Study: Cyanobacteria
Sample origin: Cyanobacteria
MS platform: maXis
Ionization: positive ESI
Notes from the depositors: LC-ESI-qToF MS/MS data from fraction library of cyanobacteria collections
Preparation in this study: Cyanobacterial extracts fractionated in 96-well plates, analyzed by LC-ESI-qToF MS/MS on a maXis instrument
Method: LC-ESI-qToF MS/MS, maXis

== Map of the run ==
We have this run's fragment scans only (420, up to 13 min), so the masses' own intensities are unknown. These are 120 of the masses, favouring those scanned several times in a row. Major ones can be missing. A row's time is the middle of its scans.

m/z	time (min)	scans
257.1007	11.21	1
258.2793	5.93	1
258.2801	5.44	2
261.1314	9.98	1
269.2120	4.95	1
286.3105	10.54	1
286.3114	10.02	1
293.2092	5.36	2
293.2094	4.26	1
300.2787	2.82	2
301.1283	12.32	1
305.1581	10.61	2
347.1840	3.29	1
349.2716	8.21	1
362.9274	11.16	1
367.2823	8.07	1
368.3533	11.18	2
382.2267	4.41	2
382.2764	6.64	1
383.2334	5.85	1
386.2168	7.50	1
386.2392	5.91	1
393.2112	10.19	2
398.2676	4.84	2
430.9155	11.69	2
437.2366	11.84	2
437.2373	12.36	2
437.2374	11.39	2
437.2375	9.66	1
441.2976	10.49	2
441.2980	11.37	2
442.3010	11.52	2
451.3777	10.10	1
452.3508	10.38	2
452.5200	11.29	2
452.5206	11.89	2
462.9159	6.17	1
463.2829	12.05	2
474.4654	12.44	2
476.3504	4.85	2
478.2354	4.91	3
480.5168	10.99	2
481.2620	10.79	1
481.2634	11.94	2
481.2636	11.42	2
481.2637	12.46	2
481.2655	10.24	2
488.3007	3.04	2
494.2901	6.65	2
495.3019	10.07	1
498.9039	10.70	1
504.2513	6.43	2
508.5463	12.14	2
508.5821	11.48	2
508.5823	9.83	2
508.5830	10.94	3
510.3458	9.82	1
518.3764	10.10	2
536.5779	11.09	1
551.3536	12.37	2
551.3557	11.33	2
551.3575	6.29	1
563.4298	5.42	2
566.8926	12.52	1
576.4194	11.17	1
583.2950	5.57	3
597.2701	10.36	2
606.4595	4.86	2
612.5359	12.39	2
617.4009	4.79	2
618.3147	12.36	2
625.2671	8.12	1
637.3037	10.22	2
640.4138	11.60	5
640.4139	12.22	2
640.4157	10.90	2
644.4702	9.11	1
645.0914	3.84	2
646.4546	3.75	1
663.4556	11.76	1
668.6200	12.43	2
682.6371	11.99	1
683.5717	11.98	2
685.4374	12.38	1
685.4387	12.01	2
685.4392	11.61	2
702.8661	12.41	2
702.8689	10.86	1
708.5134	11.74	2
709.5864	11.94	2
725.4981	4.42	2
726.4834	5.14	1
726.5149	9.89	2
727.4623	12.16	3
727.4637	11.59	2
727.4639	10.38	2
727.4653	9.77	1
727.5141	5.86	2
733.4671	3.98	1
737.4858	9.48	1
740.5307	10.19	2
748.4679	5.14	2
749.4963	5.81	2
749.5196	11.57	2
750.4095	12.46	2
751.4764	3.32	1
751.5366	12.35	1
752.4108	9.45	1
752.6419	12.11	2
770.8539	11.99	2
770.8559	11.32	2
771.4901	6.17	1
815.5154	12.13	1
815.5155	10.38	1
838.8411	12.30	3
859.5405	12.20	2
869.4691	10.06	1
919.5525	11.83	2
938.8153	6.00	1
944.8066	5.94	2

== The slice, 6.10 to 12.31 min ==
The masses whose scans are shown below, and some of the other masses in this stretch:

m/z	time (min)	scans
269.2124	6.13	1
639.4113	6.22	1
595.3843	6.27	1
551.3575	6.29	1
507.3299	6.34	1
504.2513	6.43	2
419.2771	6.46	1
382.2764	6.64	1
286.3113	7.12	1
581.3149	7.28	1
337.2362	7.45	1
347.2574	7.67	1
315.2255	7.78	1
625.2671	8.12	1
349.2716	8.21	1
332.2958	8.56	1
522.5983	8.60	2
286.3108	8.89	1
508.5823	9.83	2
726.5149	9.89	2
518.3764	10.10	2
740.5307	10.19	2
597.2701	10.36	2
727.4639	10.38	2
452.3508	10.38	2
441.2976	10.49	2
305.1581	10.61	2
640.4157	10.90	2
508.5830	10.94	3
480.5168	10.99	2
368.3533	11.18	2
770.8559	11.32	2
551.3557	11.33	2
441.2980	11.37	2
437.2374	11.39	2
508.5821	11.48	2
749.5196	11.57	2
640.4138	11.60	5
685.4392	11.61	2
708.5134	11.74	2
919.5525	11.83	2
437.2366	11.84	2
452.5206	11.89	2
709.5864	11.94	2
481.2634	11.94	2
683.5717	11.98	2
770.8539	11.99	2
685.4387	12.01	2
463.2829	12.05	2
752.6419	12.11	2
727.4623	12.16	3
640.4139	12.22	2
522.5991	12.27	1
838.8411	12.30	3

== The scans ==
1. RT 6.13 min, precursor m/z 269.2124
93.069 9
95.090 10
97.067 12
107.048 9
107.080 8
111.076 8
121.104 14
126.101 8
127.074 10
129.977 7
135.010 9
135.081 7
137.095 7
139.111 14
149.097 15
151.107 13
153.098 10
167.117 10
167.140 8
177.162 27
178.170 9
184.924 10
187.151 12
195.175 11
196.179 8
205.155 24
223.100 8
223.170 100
Ion formula probably C16H29O3+.
Assigned peaks: 93.069 = C7H9+; 107.048 = C7H7O+; 127.074 = C7H11O2+; 135.081 = C9H11O+; 137.095 = C9H13O+; 139.111 = C9H15O+; 177.162 = C13H21+; 195.175 = C13H23O+; 223.170 = C14H23O2+

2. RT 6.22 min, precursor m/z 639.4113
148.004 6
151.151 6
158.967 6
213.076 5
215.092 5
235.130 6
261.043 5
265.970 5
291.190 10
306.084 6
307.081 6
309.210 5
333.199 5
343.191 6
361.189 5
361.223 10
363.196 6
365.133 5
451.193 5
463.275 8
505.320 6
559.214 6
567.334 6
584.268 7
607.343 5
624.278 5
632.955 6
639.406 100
Ion formula probably C33H60NaO10+. This ion alone may not settle the call.

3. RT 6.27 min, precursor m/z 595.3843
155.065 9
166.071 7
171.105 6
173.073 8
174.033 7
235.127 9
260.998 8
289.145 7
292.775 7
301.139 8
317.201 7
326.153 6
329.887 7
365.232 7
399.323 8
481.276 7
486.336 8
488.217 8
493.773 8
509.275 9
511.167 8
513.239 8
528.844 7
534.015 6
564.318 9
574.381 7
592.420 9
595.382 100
Ion formula probably C31H56NaO9+. This ion alone may not settle the call.

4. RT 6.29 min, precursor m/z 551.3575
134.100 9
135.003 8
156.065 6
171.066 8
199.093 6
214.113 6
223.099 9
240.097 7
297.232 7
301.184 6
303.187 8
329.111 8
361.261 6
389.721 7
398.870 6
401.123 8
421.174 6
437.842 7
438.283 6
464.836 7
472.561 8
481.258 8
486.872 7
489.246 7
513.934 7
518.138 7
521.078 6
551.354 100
Ion formula probably C29H52NaO8+. This ion alone may not settle the call.

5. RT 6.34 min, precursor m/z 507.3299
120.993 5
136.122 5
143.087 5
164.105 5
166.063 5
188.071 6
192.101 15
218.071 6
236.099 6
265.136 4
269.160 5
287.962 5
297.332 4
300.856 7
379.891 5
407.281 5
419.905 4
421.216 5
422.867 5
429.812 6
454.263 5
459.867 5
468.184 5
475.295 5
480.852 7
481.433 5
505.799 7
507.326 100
Ion formula probably C29H47O7+. A better scan would help confirm this.

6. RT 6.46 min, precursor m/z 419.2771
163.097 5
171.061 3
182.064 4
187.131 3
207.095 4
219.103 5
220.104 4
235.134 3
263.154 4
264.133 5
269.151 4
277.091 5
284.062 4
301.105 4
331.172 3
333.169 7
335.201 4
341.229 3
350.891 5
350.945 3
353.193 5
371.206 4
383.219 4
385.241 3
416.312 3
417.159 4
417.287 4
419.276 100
Composition C23H40NaO5+; not identified further. This ion alone may not settle the call.

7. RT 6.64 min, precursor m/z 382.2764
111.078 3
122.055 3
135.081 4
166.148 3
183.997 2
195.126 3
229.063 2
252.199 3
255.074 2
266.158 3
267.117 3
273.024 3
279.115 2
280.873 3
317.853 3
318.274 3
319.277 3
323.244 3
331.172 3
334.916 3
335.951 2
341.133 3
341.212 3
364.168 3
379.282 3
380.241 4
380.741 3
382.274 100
Ion formula probably C20H41NNaO2S+. This ion alone may not settle the call.

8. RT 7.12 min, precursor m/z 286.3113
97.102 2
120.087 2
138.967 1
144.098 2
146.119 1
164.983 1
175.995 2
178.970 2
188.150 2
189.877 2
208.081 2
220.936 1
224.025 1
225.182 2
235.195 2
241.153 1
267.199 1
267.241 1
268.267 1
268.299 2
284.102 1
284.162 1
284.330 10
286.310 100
Composition C18H40NO+; not identified further. A better scan would help confirm this.

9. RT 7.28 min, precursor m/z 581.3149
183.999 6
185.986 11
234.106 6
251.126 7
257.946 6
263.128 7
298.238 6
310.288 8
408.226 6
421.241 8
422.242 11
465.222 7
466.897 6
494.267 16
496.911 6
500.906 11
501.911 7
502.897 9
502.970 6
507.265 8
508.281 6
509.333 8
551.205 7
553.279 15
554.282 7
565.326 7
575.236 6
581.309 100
Likely formula C35H40N4O4 ([M+H]+, ion C35H41N4O4+). A better scan would help confirm this.
Assigned peaks: 251.126 = C14H19O4+; 298.238 = C17H32NO3+; 408.226 = C24H30N3O3+; 422.242 = C25H32N3O3+; 465.222 = C30H29N2O3+; 494.267 = C33H36NO3+; 507.265 = C33H35N2O3+; 508.281 = C34H38NO3+; 509.333 = C33H41N4O+; 553.279 = C33H37N4O4+; 581.309 = C35H41N4O4+ precursor

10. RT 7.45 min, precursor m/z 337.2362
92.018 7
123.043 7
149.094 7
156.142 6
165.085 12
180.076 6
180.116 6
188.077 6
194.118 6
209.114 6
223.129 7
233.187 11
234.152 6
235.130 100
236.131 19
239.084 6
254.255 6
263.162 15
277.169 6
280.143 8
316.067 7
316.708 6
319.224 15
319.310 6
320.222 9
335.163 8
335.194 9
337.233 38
Ion formula probably C20H33O4+. A better scan would help confirm this.
Assigned peaks: 123.043 = C7H7O2+; 233.187 = C16H25O+; 235.130 = C14H19O3+; 263.162 = C16H23O3+; 319.224 = C20H31O3+; 337.233 = C20H33O4+ precursor

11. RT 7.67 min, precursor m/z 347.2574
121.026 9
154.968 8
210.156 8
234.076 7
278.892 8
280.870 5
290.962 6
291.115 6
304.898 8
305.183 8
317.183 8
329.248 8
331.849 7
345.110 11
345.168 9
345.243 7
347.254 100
Ion formula probably C22H35O3+. This ion alone may not settle the call.

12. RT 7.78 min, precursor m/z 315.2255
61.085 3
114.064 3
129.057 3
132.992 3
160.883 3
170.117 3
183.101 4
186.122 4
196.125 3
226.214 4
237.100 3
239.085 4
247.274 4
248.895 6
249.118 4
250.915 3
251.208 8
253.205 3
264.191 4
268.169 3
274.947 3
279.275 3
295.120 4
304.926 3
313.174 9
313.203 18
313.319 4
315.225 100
Ion formula probably C14H32N2NaO4+. This ion alone may not settle the call.

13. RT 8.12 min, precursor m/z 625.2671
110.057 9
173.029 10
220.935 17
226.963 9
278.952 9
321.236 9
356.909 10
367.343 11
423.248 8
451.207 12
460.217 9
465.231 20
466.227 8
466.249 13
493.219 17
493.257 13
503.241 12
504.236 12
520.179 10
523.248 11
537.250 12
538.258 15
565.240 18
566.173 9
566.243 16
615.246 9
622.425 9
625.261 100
Likely formula C35H36N4O7 ([M+H]+, ion C35H37N4O7+). A better scan would help confirm this.
Assigned peaks: 173.029 = C4H5N4O4+; 460.217 = C27H30N3O4+; 466.249 = C30H32N3O2+; 504.236 = C30H34NO6+; 520.179 = C32H26NO6+; 537.250 = C32H33N4O4+; 565.240 = C33H33N4O5+; 625.261 = C35H37N4O7+ precursor

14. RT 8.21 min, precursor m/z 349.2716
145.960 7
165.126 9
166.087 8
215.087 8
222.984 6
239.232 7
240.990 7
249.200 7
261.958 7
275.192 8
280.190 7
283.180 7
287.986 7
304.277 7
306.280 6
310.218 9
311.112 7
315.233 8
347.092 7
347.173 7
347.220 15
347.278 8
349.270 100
Ion formula probably C22H37O3+. A better scan would help confirm this.

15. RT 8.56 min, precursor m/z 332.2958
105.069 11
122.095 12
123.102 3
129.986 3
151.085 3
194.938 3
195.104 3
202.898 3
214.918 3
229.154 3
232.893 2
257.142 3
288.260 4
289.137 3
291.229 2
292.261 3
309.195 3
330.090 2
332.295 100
Tentatively phenylethylamide 331, CCCCCCCCCCCCCC(=O)NCCc1ccccc1 or a related isomer (C22H37NO, [M+H]+).

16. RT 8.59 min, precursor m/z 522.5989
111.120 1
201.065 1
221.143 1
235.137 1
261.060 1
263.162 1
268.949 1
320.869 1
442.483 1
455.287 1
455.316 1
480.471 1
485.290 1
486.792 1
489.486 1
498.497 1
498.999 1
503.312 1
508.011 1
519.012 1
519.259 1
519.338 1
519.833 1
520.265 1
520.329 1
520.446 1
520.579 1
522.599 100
Ion formula probably C36H76N+. A better scan would help confirm this.

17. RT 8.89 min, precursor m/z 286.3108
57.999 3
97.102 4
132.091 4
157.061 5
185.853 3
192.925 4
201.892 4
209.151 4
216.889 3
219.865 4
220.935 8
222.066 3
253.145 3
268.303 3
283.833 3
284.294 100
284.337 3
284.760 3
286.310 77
Composition C18H40NO+; not identified further. A better scan would help confirm this.

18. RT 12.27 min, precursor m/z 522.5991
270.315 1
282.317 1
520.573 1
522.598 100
Composition C36H76N+; not identified further.
Assigned peaks: 270.315 = C18H40N+; 282.317 = C19H40N+; 522.598 = C36H76N+ precursor

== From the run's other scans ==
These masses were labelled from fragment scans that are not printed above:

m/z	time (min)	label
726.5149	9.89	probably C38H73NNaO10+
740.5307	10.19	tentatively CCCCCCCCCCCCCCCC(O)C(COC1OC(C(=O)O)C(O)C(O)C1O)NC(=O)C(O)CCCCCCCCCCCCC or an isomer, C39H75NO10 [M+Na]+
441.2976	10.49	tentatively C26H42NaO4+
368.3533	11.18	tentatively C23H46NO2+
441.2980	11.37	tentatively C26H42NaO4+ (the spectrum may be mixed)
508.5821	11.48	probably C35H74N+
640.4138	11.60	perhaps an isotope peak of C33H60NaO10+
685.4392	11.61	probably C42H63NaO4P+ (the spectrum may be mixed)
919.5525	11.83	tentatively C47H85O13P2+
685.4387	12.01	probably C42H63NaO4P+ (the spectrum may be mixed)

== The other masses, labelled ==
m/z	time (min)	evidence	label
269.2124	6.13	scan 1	tentatively C16H29O3+
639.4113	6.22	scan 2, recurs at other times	tentatively C33H60NaO10+ (perhaps background, or a peak's tail)
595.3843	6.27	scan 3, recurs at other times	tentatively C31H56NaO9+ (perhaps background, or a peak's tail)
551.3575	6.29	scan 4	tentatively C29H52NaO8+
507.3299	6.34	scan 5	tentatively C29H47O7+
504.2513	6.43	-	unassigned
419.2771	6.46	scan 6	probably C23H40NaO5+
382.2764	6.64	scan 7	tentatively C20H41NNaO2S+
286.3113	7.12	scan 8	probably C18H40NO+
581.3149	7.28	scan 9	probably C35H40N4O4 [M+H]+
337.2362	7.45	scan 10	tentatively C20H33O4+
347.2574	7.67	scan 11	tentatively C22H35O3+
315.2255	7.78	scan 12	tentatively C14H32N2NaO4+
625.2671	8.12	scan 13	probably C35H36N4O7 [M+H]+
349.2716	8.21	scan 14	tentatively C22H37O3+
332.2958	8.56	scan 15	tentatively phenylethylamide 331 or an isomer, C22H37NO [M+H]+
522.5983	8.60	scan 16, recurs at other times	tentatively C36H76N+ (perhaps background, or a peak's tail)
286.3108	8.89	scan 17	probably C18H40NO+
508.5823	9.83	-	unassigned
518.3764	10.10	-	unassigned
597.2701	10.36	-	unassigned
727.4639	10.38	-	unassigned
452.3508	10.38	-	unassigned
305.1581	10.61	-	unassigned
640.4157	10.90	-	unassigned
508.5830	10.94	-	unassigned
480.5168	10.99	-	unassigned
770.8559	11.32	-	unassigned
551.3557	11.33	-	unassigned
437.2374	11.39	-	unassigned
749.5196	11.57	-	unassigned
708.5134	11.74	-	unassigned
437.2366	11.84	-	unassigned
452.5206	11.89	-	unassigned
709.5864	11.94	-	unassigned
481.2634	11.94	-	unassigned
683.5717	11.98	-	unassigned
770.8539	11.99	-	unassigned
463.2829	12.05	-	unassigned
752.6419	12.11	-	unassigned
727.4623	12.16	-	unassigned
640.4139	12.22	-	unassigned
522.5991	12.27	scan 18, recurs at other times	C36H76N+ (perhaps background, or a peak's tail)
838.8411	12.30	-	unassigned